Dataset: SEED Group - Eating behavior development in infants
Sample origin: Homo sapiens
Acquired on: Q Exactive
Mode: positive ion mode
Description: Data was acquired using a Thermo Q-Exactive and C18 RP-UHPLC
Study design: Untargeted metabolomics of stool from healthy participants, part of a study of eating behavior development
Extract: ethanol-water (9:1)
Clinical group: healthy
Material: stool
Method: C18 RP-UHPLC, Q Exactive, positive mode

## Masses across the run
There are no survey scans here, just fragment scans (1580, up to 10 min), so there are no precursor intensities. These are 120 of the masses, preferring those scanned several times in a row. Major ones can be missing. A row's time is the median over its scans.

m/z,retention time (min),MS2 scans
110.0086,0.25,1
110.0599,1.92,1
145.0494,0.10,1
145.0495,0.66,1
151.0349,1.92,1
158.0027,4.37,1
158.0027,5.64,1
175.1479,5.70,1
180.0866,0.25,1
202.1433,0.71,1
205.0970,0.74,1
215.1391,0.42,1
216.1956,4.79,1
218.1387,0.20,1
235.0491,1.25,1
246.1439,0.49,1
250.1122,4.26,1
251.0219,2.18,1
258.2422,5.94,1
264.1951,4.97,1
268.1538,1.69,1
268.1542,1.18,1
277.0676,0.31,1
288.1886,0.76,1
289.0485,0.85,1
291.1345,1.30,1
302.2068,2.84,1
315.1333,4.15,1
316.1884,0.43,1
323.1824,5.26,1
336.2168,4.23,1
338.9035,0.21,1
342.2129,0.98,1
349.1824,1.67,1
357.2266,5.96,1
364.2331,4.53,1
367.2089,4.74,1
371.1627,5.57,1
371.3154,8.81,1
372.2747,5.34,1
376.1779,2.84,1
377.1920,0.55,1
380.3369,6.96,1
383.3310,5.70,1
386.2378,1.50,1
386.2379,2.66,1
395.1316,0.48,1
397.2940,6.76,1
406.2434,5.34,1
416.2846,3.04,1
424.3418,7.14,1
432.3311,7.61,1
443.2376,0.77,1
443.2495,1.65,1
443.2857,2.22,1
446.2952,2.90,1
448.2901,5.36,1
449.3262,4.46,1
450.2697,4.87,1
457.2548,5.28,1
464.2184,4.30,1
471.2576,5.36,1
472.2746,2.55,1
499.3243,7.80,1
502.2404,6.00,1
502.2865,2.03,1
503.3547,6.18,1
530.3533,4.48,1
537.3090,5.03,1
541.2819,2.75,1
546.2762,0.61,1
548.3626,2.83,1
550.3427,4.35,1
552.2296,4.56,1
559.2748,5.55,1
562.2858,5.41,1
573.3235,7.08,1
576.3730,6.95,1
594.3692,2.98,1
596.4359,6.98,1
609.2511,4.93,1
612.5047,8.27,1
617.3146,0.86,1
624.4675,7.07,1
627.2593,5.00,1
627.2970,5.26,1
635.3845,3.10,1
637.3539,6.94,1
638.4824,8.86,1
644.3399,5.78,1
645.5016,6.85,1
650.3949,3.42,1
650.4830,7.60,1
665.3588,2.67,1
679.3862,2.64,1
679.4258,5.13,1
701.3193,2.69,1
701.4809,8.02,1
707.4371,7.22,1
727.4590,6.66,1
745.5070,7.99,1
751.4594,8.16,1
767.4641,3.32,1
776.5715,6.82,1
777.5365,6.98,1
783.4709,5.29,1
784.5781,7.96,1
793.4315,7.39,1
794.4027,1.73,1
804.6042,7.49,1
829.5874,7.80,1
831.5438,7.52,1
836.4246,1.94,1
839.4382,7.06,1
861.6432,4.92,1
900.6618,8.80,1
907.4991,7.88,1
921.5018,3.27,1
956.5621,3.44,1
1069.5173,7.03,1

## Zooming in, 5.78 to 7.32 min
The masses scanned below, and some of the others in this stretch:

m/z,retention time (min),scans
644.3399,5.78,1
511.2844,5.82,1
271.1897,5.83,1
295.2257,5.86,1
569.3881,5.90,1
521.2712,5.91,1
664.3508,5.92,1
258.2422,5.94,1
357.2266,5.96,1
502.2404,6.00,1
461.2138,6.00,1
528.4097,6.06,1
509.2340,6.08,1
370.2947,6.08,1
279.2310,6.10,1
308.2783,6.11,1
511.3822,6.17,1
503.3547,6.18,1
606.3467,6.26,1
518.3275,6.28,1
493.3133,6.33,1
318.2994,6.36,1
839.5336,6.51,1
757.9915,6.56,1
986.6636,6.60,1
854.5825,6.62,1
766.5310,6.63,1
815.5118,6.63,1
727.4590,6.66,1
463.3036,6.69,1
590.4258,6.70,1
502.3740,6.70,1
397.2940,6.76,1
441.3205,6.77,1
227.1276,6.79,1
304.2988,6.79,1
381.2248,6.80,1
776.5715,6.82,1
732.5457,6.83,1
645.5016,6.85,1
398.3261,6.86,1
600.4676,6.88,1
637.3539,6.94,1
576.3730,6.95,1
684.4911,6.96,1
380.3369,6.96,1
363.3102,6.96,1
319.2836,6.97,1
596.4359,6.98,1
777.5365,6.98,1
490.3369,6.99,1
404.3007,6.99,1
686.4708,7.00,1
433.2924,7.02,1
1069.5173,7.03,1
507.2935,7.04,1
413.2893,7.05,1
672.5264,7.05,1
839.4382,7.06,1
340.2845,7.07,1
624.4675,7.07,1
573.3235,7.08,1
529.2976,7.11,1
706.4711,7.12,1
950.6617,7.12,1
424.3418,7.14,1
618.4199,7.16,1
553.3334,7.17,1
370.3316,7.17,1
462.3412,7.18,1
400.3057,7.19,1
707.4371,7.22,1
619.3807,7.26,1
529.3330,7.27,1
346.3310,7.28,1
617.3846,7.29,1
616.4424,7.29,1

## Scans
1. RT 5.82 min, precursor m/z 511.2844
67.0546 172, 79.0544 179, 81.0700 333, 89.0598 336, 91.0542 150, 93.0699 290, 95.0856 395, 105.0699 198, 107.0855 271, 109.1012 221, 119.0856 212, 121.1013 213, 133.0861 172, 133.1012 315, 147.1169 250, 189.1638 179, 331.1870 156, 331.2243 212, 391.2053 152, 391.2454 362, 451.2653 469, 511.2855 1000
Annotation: Candidate ion formulas, none certain: C22H43N2O11+ 0.14. Neutral losses: C2H4O2 to 451.2653. By mass alone: 147.1169 C11H15+, 121.1013 C9H13+, 119.0856 C9H11+, 109.1012 C8H13+, 107.0855 C8H11+, 105.0699 C8H9+, 95.0856 C7H11+, 93.0699 C7H9+, 91.0542 C7H7+, 89.0598 C4H9O2+, 81.0700 C6H9+, 79.0544 C6H7+, 67.0546 C5H7+.

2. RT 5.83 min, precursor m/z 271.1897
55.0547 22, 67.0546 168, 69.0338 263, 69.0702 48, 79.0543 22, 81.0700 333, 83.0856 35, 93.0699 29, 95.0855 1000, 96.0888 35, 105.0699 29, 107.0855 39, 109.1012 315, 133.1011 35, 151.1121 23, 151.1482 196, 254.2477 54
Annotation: Ion C15H27O4+, likely [M+H]+ of C15H26O4; structure open.
Peak formulas, by exact mass: m/z 67.0546 C5H7+ | m/z 69.0338 C4H5O+ | m/z 69.0702 C5H9+ | m/z 81.0700 C6H9+ | m/z 95.0855 C7H11+ | m/z 109.1012 C8H13+ | m/z 151.1482 C11H19+

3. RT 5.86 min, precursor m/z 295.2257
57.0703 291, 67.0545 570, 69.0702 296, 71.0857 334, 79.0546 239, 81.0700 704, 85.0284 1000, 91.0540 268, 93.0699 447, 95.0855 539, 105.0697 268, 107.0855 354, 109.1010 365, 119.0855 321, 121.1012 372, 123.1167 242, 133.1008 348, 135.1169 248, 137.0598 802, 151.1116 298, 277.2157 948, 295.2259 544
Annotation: Neutral losses: H2O to 277.2157. By mass alone: 151.1116 C10H15O+, 135.1169 C10H15+, 123.1167 C9H15+, 121.1012 C9H13+, 119.0855 C9H11+, 109.1010 C8H13+, 107.0855 C8H11+, 105.0697 C8H9+, 95.0855 C7H11+, 93.0699 C7H9+, 91.0540 C7H7+, 85.0284 C4H5O2+, 81.0700 C6H9+, 79.0546 C6H7+, 71.0857 C5H11+, 69.0702 C5H9+, 67.0545 C5H7+, 57.0703 C4H9+.

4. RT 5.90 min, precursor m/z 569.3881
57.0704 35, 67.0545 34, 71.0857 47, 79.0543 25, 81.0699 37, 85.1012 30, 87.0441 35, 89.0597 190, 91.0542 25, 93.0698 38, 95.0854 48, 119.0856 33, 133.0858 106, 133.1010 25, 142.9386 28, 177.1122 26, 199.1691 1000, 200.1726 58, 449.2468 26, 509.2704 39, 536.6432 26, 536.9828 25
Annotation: [M+H]+ of C28H56O11; best candidate, uncertain: CCCCCCCCCC(=O)OCCOCCOCCOCCOCCOCCOCCOCCOCCO.
Peak formulas, by exact mass: m/z 71.0857 C5H11+ | m/z 89.0597 C4H9O2+ | m/z 95.0854 C7H11+ | m/z 199.1691 C12H23O2+
Chance of each structure for C28H56O11 [M+H]+: 0.60 CCCCCCCCCC(=O)OCCOCCOCCOCCOCCOCCOCCOCCOCCO | 0.40 other

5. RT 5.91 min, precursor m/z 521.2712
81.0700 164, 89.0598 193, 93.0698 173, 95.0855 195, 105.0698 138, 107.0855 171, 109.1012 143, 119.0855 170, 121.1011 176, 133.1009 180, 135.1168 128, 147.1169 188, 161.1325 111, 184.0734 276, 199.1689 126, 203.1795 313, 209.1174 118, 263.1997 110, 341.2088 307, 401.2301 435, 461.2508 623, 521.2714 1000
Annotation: Candidate ion formulas, none certain: C26H42NaO9+ 0.25. Neutral losses: C2H4O2 to 461.2508, C6H12O6 to 341.2088. By mass alone: 161.1325 C12H17+, 147.1169 C11H15+, 135.1168 C10H15+, 121.1011 C9H13+, 119.0855 C9H11+, 109.1012 C8H13+, 107.0855 C8H11+, 105.0698 C8H9+, 95.0855 C7H11+, 93.0698 C7H9+, 89.0598 C4H9O2+, 81.0700 C6H9+.

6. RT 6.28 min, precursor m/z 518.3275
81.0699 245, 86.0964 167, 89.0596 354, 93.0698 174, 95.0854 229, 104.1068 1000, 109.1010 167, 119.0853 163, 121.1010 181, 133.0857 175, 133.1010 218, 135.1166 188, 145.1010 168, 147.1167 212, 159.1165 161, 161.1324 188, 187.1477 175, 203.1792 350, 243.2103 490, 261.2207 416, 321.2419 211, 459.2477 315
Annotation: By mass alone: 161.1324 C12H17+, 159.1165 C12H15+, 147.1167 C11H15+, 145.1010 C11H13+, 135.1166 C10H15+, 121.1010 C9H13+, 119.0853 C9H11+, 109.1010 C8H13+, 104.1068 C5H14NO+, 95.0854 C7H11+, 93.0698 C7H9+, 89.0596 C4H9O2+, 86.0964 C5H12N+, 81.0699 C6H9+.

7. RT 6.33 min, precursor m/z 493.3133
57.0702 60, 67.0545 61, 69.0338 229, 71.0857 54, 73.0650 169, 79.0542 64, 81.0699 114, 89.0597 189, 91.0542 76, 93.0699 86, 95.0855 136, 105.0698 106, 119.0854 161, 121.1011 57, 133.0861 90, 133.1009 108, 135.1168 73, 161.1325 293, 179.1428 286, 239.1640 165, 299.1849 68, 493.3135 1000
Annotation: [M+Na]+ of C26H46O7; best candidate, uncertain: CC(C)(C)CC(C)(C)c1ccc(OCCOCCOCCOCCOCCOCCO)cc1. This ion alone may not settle the call.
Peak formulas, by exact mass: m/z 57.0702 C4H9+ | m/z 67.0545 C5H7+ | m/z 69.0338 C4H5O+ | m/z 71.0857 C5H11+ | m/z 73.0650 C4H9O+ | m/z 79.0542 C6H7+ | m/z 81.0699 C6H9+ | m/z 91.0542 C7H7+ | m/z 93.0699 C7H9+ | m/z 95.0855 C7H11+ | m/z 105.0698 C8H9+ | m/z 119.0854 C9H11+ | m/z 121.1011 C9H13+ | m/z 135.1168 C10H15+ | m/z 161.1325 C12H17+ | m/z 179.1428 C12H19O+ | m/z 239.1640 C14H23O3+ | m/z 299.1849 C16H27O5+ | m/z 493.3135 precursor

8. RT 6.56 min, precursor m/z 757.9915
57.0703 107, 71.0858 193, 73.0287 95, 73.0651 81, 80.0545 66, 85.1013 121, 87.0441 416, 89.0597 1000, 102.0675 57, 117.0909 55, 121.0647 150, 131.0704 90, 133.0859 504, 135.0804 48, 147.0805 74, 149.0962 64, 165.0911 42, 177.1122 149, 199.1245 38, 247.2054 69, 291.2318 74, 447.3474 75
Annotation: By mass alone: 149.0962 C10H13O+, 131.0704 C6H11O3+, 121.0647 C8H9O+, 117.0909 C6H13O2+, 89.0597 C4H9O2+, 87.0441 C4H7O2+, 85.1013 C6H13+, 73.0651 C4H9O+, 73.0287 C3H5O2+, 71.0858 C5H11+, 57.0703 C4H9+.

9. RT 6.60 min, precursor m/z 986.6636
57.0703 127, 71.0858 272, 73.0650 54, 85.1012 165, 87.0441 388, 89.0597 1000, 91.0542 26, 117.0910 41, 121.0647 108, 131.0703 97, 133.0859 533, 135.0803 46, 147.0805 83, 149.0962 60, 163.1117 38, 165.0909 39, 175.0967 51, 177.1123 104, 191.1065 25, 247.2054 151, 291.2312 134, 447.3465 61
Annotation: Tentatively CCCCCCCCCc1ccc(OCCOCCOCCOCCOCCOCCOCCOCCOCCOCCOCCOCCOCCOCCOCCOCCOCCO)cc1 or a related isomer (C49H92O18, [M+NH4]+).
Peak formulas, by exact mass: m/z 57.0703 C4H9+ | m/z 71.0858 C5H11+ | m/z 73.0650 C4H9O+ | m/z 85.1012 C6H13+ | m/z 87.0441 C4H7O2+ | m/z 89.0597 C4H9O2+ | m/z 117.0910 C6H13O2+ | m/z 121.0647 C8H9O+ | m/z 131.0703 C6H11O3+ | m/z 135.0803 C9H11O+ | m/z 147.0805 C10H11O+ | m/z 149.0962 C10H13O+ | m/z 175.0967 C8H15O4+ | m/z 177.1123 C8H17O4+ | m/z 247.2054 C17H27O+ | m/z 291.2312 C19H31O2+ | m/z 447.3465 C28H47O4+
Chance of each structure for C49H92O18 [M+NH4]+: 0.37 CCCCCCCCCc1ccc(OCCOCCOCCOCCOCCOCCOCCOCCOCCOCCOCCOCCOCCOCCOCCOCCOCCO)cc1 | 0.08 CCCCCCC(C)(C)c1ccc(OCCOCCOCCOCCOCCOCCOCCOCCOCCOCCOCCOCCOCCOCCOCCOCCOCCO)cc1 | 0.07 CCCCCC(C)(CC)c1ccc(OCCOCCOCCOCCOCCOCCOCCOCCOCCOCCOCCOCCOCCOCCOCCOCCOCCO)cc1 | 0.48 other

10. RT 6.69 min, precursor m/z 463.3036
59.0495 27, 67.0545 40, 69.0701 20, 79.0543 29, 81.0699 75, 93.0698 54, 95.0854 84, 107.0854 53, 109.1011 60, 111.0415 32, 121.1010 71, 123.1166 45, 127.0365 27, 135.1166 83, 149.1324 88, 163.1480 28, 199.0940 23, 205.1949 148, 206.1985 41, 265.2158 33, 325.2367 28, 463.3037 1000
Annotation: Tentative composition C27H43O6+. This ion alone may not settle the call.
Peak formulas, by exact mass: m/z 59.0495 C3H7O+ | m/z 67.0545 C5H7+ | m/z 69.0701 C5H9+ | m/z 79.0543 C6H7+ | m/z 81.0699 C6H9+ | m/z 93.0698 C7H9+ | m/z 95.0854 C7H11+ | m/z 107.0854 C8H11+ | m/z 109.1011 C8H13+ | m/z 121.1010 C9H13+ | m/z 123.1166 C9H15+ | m/z 135.1166 C10H15+ | m/z 149.1324 C11H17+ | m/z 163.1480 C12H19+ | m/z 205.1949 C15H25+ | m/z 265.2158 C17H29O2+ | m/z 325.2367 C19H33O4+ | m/z 463.3037 precursor

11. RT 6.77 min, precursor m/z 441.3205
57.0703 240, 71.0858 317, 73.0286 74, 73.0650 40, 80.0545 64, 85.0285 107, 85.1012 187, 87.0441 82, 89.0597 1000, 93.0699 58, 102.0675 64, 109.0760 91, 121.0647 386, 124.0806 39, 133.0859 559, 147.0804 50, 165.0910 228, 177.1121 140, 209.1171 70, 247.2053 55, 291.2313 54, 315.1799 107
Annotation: Tentatively CCCCCCCCCc1ccc(OCCOCCOCCOCCOCCO)cc1 or a related isomer (C25H44O6, [M+H]+).
Peak formulas, by exact mass: m/z 57.0703 C4H9+ | m/z 71.0858 C5H11+ | m/z 73.0286 C3H5O2+ | m/z 85.0285 C4H5O2+ | m/z 85.1012 C6H13+ | m/z 87.0441 C4H7O2+ | m/z 93.0699 C7H9+ | m/z 121.0647 C8H9O+ | m/z 147.0804 C10H11O+ | m/z 165.0910 C10H13O2+ | m/z 209.1171 C12H17O3+ | m/z 247.2053 C17H27O+ | m/z 291.2313 C19H31O2+ | m/z 315.1799 C16H27O6+
Chance of each structure for C25H44O6 [M+H]+: 0.28 CCCCCCCCCc1ccc(OCCOCCOCCOCCOCCO)cc1 | 0.14 CCCCCCC(C)(C)c1ccc(OCCOCCOCCOCCOCCO)cc1 | 0.58 other

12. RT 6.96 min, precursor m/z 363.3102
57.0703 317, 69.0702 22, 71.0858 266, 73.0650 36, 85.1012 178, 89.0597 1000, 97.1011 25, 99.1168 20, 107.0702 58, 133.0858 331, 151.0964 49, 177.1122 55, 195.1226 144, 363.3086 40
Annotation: [M+H]+, C20H42O5, CCCCCCCCCCCCOCCOCCOCCOCCO, 3,6,9,12-Tetraoxatetracosan-1-ol [level 2] Branching and double-bond position are not determined by this spectrum.
Peak formulas, by exact mass: m/z 57.0703 C4H9+ | m/z 69.0702 C5H9+ | m/z 71.0858 C5H11+ | m/z 73.0650 C4H9O+ | m/z 85.1012 C6H13+ | m/z 97.1011 C7H13+ | m/z 99.1168 C7H15+ | m/z 107.0702 C4H11O3+ | m/z 151.0964 C6H15O4+ | m/z 195.1226 C8H19O5+ | m/z 363.3086 precursor

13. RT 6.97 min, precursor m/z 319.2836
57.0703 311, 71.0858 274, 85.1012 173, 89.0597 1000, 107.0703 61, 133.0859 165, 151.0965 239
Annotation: [M+H]+ of Triethylene Glycol Monododecyl Ether (C18H38O4); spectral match. CCCCCCCCCCCCOCCOCCOCCO Branching and double-bond position are not determined by this spectrum.
Peak formulas, by exact mass: m/z 57.0703 C4H9+ | m/z 71.0858 C5H11+ | m/z 85.1012 C6H13+ | m/z 107.0703 C4H11O3+ | m/z 151.0965 C6H15O4+

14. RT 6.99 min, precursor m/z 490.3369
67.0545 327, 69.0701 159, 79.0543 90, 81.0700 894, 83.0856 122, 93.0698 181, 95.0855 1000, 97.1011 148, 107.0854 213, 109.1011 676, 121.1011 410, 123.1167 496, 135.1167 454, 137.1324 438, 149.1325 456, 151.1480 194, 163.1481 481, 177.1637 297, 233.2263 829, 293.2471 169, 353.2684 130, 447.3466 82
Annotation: Ion C25H48NO8+, likely [M+NH4]+ of C25H44O8; structure open.
Peak formulas, by exact mass: m/z 67.0545 C5H7+ | m/z 69.0701 C5H9+ | m/z 79.0543 C6H7+ | m/z 81.0700 C6H9+ | m/z 83.0856 C6H11+ | m/z 93.0698 C7H9+ | m/z 95.0855 C7H11+ | m/z 97.1011 C7H13+ | m/z 107.0854 C8H11+ | m/z 109.1011 C8H13+ | m/z 121.1011 C9H13+ | m/z 123.1167 C9H15+ | m/z 135.1167 C10H15+ | m/z 137.1324 C10H17+ | m/z 149.1325 C11H17+ | m/z 151.1480 C11H19+ | m/z 163.1481 C12H19+ | m/z 177.1637 C13H21+ | m/z 233.2263 C17H29+ | m/z 293.2471 C19H33O2+ | m/z 353.2684 C21H37O4+

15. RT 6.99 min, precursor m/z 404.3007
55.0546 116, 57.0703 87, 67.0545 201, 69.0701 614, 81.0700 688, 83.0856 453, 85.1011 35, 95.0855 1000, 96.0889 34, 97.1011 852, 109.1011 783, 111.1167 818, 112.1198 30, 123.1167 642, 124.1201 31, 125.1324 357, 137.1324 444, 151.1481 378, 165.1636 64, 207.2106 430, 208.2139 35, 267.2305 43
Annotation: Ion C21H42NO6+, likely [M+NH4]+ of C21H38O6; structure open.
Peak formulas, by exact mass: m/z 55.0546 C4H7+ | m/z 57.0703 C4H9+ | m/z 67.0545 C5H7+ | m/z 69.0701 C5H9+ | m/z 81.0700 C6H9+ | m/z 83.0856 C6H11+ | m/z 95.0855 C7H11+ | m/z 97.1011 C7H13+ | m/z 109.1011 C8H13+ | m/z 111.1167 C8H15+ | m/z 123.1167 C9H15+ | m/z 125.1324 C9H17+ | m/z 137.1324 C10H17+ | m/z 151.1481 C11H19+ | m/z 165.1636 C12H21+ | m/z 207.2106 C15H27+ | m/z 267.2305 C17H31O2+

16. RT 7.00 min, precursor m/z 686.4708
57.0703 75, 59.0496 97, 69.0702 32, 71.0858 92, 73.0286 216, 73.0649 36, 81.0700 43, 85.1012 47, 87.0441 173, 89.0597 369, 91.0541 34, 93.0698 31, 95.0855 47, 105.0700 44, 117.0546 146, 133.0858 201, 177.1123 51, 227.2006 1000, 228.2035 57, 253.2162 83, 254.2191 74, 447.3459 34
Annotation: Ion C33H68NO13+, likely [M+NH4]+ of C33H64O13; structure open. Likely class: Carboxylic acids and derivatives.
Peak formulas, by exact mass: m/z 57.0703 C4H9+ | m/z 59.0496 C3H7O+ | m/z 71.0858 C5H11+ | m/z 73.0286 C3H5O2+ | m/z 81.0700 C6H9+ | m/z 85.1012 C6H13+ | m/z 87.0441 C4H7O2+ | m/z 89.0597 C4H9O2+ | m/z 95.0855 C7H11+ | m/z 105.0700 C8H9+ | m/z 117.0546 C5H9O3+ | m/z 177.1123 C8H17O4+ | m/z 227.2006 C14H27O2+ | m/z 253.2162 C16H29O2+
Chance of each structure for C33H64O13 [M+NH4]+: 0.34 CCCCCCCCCCCC(=O)OCCOCCOCCOCCOCCOCCOCCOCCOCCOCC(=O)OC | 0.26 CCCCCCCCCCCC(=O)OCCOCCOCCOCCOCCOCCOCCOCCOCCOCCC(=O)O | 0.40 other

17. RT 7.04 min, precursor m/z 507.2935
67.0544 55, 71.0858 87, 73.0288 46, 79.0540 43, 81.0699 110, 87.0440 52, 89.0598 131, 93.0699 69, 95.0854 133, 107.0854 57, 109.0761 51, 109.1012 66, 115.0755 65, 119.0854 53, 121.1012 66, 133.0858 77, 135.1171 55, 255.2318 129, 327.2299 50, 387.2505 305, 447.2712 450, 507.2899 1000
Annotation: Ion C26H44NaO8+, likely [M+Na]+ of C26H44O8; structure open.
Peak formulas, by exact mass: m/z 67.0544 C5H7+ | m/z 71.0858 C5H11+ | m/z 73.0288 C3H5O2+ | m/z 79.0540 C6H7+ | m/z 81.0699 C6H9+ | m/z 87.0440 C4H7O2+ | m/z 89.0598 C4H9O2+ | m/z 93.0699 C7H9+ | m/z 95.0854 C7H11+ | m/z 107.0854 C8H11+ | m/z 109.1012 C8H13+ | m/z 115.0755 C6H11O2+ | m/z 119.0854 C9H11+ | m/z 121.1012 C9H13+ | m/z 135.1171 C10H15+ | m/z 255.2318 C16H31O2+ | m/z 327.2299 C20H32NaO2+ | m/z 387.2505 C22H36NaO4+ | m/z 447.2712 C24H40NaO6+ | m/z 507.2899 precursor

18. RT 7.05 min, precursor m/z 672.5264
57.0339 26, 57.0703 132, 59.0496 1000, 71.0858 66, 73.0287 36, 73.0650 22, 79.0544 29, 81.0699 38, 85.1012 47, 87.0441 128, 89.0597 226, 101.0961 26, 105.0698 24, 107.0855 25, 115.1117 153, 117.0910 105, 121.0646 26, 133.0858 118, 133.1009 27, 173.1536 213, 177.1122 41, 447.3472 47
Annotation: Ion C34H74NO11+, likely [M+NH4]+ of C34H70O11; structure open. Likely class: Organooxygen compounds.
Peak formulas, by exact mass: m/z 57.0703 C4H9+ | m/z 59.0496 C3H7O+ | m/z 71.0858 C5H11+ | m/z 85.1012 C6H13+ | m/z 87.0441 C4H7O2+ | m/z 89.0597 C4H9O2+ | m/z 115.1117 C7H15O+ | m/z 117.0910 C6H13O2+ | m/z 173.1536 C10H21O2+ | m/z 177.1122 C8H17O4+
Chance of each structure for C34H70O11 [M+NH4]+: 0.20 CCCCOC(C)COC(C)COC(C)COC(C)COC(C)COC(C)COC(C)COC(C)COC(C)COC(C)CO | 0.18 CCCCOCC(C)OCC(C)OCC(C)OCC(C)OCC(C)OCC(C)OCC(C)OCC(C)OCC(C)OCC(C)O (in silico) | 0.62 other

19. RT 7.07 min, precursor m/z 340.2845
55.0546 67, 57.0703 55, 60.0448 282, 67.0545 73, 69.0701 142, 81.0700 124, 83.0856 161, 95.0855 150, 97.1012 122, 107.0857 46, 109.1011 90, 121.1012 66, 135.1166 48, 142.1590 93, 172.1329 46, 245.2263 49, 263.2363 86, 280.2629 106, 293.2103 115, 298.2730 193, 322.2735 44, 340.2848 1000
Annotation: Composition C20H38NO3+; not identified further.
Peak formulas, by exact mass: m/z 55.0546 C4H7+ | m/z 57.0703 C4H9+ | m/z 60.0448 C2H6NO+ | m/z 67.0545 C5H7+ | m/z 69.0701 C5H9+ | m/z 81.0700 C6H9+ | m/z 83.0856 C6H11+ | m/z 95.0855 C7H11+ | m/z 97.1012 C7H13+ | m/z 107.0857 C8H11+ | m/z 109.1011 C8H13+ | m/z 121.1012 C9H13+ | m/z 135.1166 C10H15+ | m/z 142.1590 C9H20N+ | m/z 172.1329 C9H18NO2+ | m/z 245.2263 C18H29+ | m/z 263.2363 C18H31O+ | m/z 280.2629 C18H34NO+ | m/z 298.2730 C18H36NO2+ | m/z 322.2735 C20H36NO2+ | m/z 340.2848 precursor

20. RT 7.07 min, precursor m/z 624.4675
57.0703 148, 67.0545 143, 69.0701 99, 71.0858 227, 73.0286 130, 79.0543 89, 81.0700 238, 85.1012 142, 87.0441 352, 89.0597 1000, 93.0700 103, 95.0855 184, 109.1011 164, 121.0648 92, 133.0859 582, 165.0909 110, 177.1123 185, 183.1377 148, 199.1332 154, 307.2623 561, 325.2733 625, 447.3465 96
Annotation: Ion C32H66NO10+, likely [M+NH4]+ of C32H62O10; structure open.
Peak formulas, by exact mass: m/z 57.0703 C4H9+ | m/z 67.0545 C5H7+ | m/z 69.0701 C5H9+ | m/z 71.0858 C5H11+ | m/z 73.0286 C3H5O2+ | m/z 79.0543 C6H7+ | m/z 81.0700 C6H9+ | m/z 85.1012 C6H13+ | m/z 87.0441 C4H7O2+ | m/z 89.0597 C4H9O2+ | m/z 93.0700 C7H9+ | m/z 95.0855 C7H11+ | m/z 109.1011 C8H13+ | m/z 121.0648 C8H9O+ | m/z 165.0909 C10H13O2+ | m/z 177.1123 C8H17O4+ | m/z 183.1377 C11H19O2+ | m/z 199.1332 C11H19O3+ | m/z 307.2623 C20H35O2+ | m/z 325.2733 C20H37O3+
Chance of each structure for C32H62O10 [M+NH4]+: 0.10 CCCCCCC(O)CC=CCCCCCCCC(=O)OCCOCCOCCOCCOCCOCCOCCO (in silico) | 0.90 other

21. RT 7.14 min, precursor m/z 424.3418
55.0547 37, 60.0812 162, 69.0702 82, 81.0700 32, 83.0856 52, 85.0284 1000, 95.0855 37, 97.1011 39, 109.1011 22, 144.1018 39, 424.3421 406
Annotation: Composition C25H46NO4+; not identified further. Likely class: Fatty Acyls.
Peak formulas, by exact mass: m/z 60.0812 C3H10N+ | m/z 69.0702 C5H9+ | m/z 83.0856 C6H11+ | m/z 85.0284 C4H5O2+ | m/z 424.3421 precursor

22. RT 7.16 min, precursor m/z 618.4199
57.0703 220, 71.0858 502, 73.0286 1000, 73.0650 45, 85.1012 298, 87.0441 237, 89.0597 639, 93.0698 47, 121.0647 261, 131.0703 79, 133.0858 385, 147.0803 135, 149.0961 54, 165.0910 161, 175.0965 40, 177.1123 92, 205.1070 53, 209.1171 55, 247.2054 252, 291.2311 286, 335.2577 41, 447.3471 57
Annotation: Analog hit: Nonoxynol-9 | CCCCCCCCCc1ccc(OCCOCCOCCOCCOCCOCCOCCOCCOCCO)cc1 | [M+NH4]+ | delta -16.0313 | -CH4. 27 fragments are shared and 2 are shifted. So [M+NH4]+ of C32H56O10. The link is tentative.
Peak formulas, by exact mass: m/z 57.0703 C4H9+ | m/z 71.0858 C5H11+ | m/z 73.0286 C3H5O2+ | m/z 85.1012 C6H13+ | m/z 87.0441 C4H7O2+ | m/z 89.0597 C4H9O2+ | m/z 93.0698 C7H9+ | m/z 121.0647 C8H9O+ | m/z 131.0703 C6H11O3+ | m/z 147.0803 C10H11O+ | m/z 149.0961 C10H13O+ | m/z 165.0910 C10H13O2+ | m/z 175.0965 C8H15O4+ | m/z 177.1123 C8H17O4+ | m/z 205.1070 C9H17O5+ | m/z 209.1171 C12H17O3+ | m/z 247.2054 C17H27O+ | m/z 291.2311 C19H31O2+ | m/z 335.2577 C21H35O3+

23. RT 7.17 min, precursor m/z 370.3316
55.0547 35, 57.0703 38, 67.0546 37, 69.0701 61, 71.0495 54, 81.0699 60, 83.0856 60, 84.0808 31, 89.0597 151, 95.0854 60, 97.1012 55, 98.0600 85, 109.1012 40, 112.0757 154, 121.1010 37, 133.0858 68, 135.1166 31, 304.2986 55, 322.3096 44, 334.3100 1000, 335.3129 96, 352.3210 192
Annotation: Ion C22H44NO3+, likely [M+H]+ of C22H43NO3; structure open.
Peak formulas, by exact mass: m/z 69.0701 C5H9+ | m/z 71.0495 C4H7O+ | m/z 81.0699 C6H9+ | m/z 83.0856 C6H11+ | m/z 95.0854 C7H11+ | m/z 97.1012 C7H13+ | m/z 98.0600 C5H8NO+ | m/z 109.1012 C8H13+ | m/z 112.0757 C6H10NO+ | m/z 304.2986 C21H38N+ | m/z 322.3096 C21H40NO+ | m/z 334.3100 C22H40NO+ | m/z 352.3210 C22H42NO2+

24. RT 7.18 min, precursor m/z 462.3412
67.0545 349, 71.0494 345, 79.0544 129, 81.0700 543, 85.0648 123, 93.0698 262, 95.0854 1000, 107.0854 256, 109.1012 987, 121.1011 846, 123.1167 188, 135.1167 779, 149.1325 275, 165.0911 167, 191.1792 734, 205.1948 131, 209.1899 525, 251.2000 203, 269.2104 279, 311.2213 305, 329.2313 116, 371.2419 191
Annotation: Ion C24H48NO7+, likely [M+NH4]+ of C24H44O7; structure open.
Peak formulas, by exact mass: m/z 67.0545 C5H7+ | m/z 71.0494 C4H7O+ | m/z 79.0544 C6H7+ | m/z 81.0700 C6H9+ | m/z 85.0648 C5H9O+ | m/z 93.0698 C7H9+ | m/z 95.0854 C7H11+ | m/z 107.0854 C8H11+ | m/z 109.1012 C8H13+ | m/z 121.1011 C9H13+ | m/z 123.1167 C9H15+ | m/z 135.1167 C10H15+ | m/z 149.1325 C11H17+ | m/z 165.0911 C10H13O2+ | m/z 191.1792 C14H23+ | m/z 205.1948 C15H25+ | m/z 209.1899 C14H25O+ | m/z 251.2000 C16H27O2+ | m/z 269.2104 C16H29O3+ | m/z 329.2313 C18H33O5+

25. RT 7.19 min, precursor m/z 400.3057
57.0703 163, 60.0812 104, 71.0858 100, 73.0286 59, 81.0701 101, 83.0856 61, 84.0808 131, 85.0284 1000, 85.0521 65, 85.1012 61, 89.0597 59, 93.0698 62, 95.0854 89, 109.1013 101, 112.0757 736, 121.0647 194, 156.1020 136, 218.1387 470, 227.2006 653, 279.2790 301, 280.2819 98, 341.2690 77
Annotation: [M+H]+ of CAR 15:1;O, C22H41NO5 (rule-based lipid annotation).
Peak formulas, by exact mass: m/z 57.0703 C4H9+ | m/z 60.0812 C3H10N+ | m/z 71.0858 C5H11+ | m/z 73.0286 C3H5O2+ | m/z 81.0701 C6H9+ | m/z 83.0856 C6H11+ | m/z 84.0808 C5H10N+ | m/z 85.0284 C4H5O2+ | m/z 85.1012 C6H13+ | m/z 93.0698 C7H9+ | m/z 95.0854 C7H11+ | m/z 109.1013 C8H13+ | m/z 112.0757 C6H10NO+ | m/z 121.0647 C8H9O+ | m/z 156.1020 C8H14NO2+ | m/z 218.1387 C10H20NO4+ | m/z 227.2006 C14H27O2+ | m/z 341.2690 C20H37O4+

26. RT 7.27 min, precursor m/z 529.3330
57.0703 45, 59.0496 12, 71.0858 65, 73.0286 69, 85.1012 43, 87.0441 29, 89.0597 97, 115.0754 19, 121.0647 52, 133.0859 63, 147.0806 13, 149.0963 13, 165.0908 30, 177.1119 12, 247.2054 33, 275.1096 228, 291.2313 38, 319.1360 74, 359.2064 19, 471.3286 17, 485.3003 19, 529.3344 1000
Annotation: Ion C26H50NaO9+, likely [M+Na]+ of C26H50O9; structure open.
Peak formulas, by exact mass: m/z 57.0703 C4H9+ | m/z 59.0496 C3H7O+ | m/z 71.0858 C5H11+ | m/z 73.0286 C3H5O2+ | m/z 85.1012 C6H13+ | m/z 87.0441 C4H7O2+ | m/z 89.0597 C4H9O2+ | m/z 115.0754 C6H11O2+ | m/z 121.0647 C8H9O+ | m/z 147.0806 C10H11O+ | m/z 149.0963 C10H13O+ | m/z 165.0908 C10H13O2+ | m/z 177.1119 C8H17O4+ | m/z 247.2054 C17H27O+ | m/z 275.1096 C10H20NaO7+ | m/z 319.1360 C12H24NaO8+ | m/z 359.2064 C18H31O7+ | m/z 471.3286 C24H48NaO7+ | m/z 529.3344 precursor
Chance of each structure for C26H50O9 [M+Na]+: 0.22 CCCCCCCCCCCCCC(=O)OCCOCCOCCOCCOCCOCC(=O)O (in silico) | 0.78 other

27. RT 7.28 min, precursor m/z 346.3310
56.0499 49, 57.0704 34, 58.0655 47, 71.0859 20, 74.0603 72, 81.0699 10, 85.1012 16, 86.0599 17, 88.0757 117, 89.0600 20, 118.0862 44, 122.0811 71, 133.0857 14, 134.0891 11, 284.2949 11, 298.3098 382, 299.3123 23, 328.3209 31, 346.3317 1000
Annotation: Composition C20H44NO3+; not identified further. Likely class: Organonitrogen compounds.
Peak formulas, by exact mass: m/z 56.0499 C3H6N+ | m/z 57.0704 C4H9+ | m/z 58.0655 C3H8N+ | m/z 71.0859 C5H11+ | m/z 74.0603 C3H8NO+ | m/z 85.1012 C6H13+ | m/z 86.0599 C4H8NO+ | m/z 88.0757 C4H10NO+ | m/z 118.0862 C5H12NO2+ | m/z 122.0811 C4H12NO3+ | m/z 298.3098 C19H40NO+ | m/z 328.3209 C20H42NO2+ | m/z 346.3317 precursor

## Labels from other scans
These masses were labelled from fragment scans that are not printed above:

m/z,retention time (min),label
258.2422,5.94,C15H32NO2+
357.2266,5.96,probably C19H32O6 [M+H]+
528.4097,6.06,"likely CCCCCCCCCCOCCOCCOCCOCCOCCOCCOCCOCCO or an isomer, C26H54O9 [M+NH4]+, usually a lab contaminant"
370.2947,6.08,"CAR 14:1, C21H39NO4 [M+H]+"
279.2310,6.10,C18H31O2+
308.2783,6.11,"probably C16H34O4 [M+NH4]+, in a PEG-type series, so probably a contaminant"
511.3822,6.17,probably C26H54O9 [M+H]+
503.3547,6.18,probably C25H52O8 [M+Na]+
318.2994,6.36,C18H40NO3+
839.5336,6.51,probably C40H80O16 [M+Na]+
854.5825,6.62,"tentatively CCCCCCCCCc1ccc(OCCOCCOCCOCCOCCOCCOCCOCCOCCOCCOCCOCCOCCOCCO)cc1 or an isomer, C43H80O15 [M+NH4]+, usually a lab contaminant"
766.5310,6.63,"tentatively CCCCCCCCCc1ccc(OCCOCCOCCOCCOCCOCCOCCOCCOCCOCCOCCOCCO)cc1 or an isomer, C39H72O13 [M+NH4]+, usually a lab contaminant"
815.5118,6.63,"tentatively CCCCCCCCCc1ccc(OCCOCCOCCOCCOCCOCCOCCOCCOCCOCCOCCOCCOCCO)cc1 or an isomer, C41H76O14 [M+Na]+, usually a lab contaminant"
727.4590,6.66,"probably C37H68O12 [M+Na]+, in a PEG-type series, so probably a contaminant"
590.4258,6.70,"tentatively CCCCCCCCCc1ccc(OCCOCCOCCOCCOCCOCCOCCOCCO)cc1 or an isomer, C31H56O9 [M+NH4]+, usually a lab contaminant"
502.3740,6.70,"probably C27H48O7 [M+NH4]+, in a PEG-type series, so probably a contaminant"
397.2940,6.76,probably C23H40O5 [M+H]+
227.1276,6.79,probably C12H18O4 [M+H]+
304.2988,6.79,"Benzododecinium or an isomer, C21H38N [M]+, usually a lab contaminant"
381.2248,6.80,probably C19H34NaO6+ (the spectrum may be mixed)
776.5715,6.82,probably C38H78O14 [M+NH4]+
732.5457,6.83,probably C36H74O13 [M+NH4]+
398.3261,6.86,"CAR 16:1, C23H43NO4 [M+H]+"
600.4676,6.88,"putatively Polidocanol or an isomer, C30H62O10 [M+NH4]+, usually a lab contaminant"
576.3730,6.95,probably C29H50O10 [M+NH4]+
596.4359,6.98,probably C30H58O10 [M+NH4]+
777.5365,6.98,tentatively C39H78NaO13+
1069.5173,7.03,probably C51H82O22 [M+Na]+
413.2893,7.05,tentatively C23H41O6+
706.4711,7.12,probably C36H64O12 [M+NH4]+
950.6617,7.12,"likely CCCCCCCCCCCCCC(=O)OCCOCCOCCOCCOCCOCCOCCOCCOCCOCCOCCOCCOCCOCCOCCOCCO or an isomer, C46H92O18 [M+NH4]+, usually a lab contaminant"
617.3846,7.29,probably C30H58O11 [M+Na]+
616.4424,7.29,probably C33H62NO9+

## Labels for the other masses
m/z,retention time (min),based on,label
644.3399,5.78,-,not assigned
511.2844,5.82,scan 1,not assigned
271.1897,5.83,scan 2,probably C15H26O4 [M+H]+
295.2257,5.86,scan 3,not assigned
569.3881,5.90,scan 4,"tentatively CCCCCCCCCC(=O)OCCOCCOCCOCCOCCOCCOCCOCCOCCO, C28H56O11 [M+H]+, usually a lab contaminant"
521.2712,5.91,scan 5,not assigned
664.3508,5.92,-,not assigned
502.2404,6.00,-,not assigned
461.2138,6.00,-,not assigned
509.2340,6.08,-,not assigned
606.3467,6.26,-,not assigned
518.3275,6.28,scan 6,not assigned
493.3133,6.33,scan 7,"tentatively CC(C)(C)CC(C)(C)c1ccc(OCCOCCOCCOCCOCCOCCO)cc1, C26H46O7 [M+Na]+, usually a lab contaminant"
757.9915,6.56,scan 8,not assigned
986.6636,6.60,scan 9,"tentatively CCCCCCCCCc1ccc(OCCOCCOCCOCCOCCOCCOCCOCCOCCOCCOCCOCCOCCOCCOCCOCCOCCO)cc1 or an isomer, C49H92O18 [M+NH4]+, usually a lab contaminant"
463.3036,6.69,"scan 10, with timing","tentatively C27H43O6+, though it may just be [M+Na]+ of the molecule that gives 441.3205 (tentatively CCCCCCCCCc1ccc(OCCOCCOCCOCCOCCO)cc1 or an isomer), usually a lab contaminant"
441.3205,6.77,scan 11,"tentatively CCCCCCCCCc1ccc(OCCOCCOCCOCCOCCO)cc1 or an isomer, C25H44O6 [M+H]+, usually a lab contaminant"
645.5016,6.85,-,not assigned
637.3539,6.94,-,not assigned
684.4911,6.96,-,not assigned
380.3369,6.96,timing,"probably [M+NH4]+ of the molecule that gives 363.3102 (putatively 3,6,9,12-Tetraoxatetracosan-1-ol or an isomer), usually a lab contaminant"
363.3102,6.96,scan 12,"putatively 3,6,9,12-Tetraoxatetracosan-1-ol or an isomer, C20H42O5 [M+H]+, usually a lab contaminant"
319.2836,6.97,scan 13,"putatively Triethylene Glycol Monododecyl Ether or an isomer, C18H38O4 [M+H]+, usually a lab contaminant"
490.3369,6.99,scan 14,probably C25H44O8 [M+NH4]+
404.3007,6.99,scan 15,probably C21H38O6 [M+NH4]+
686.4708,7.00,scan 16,probably C33H64O13 [M+NH4]+
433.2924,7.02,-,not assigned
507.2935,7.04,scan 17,probably C26H44O8 [M+Na]+
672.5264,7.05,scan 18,probably C34H70O11 [M+NH4]+
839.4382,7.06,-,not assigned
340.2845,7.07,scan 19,C20H38NO3+
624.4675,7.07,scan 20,probably C32H62O10 [M+NH4]+
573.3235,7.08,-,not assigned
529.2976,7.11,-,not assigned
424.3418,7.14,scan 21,C25H46NO4+
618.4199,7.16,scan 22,"probably C32H56O10 [M+NH4]+, in a PEG-type series, so probably a contaminant"
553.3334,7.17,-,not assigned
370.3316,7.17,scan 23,probably C22H43NO3 [M+H]+
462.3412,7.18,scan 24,probably C24H44O7 [M+NH4]+
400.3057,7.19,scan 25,"CAR 15:1;O, C22H41NO5 [M+H]+"
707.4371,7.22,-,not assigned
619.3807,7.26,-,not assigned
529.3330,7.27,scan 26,probably C26H50O9 [M+Na]+
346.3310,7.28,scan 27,C20H44NO3+

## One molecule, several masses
- At 6.96 min, 2 masses probably come from one molecule, putatively 3,6,9,12-Tetraoxatetracosan-1-ol or an isomer (C20H42O5), usually a lab contaminant: 363.3102 [M+H]+ and 380.3369 [M+NH4]+.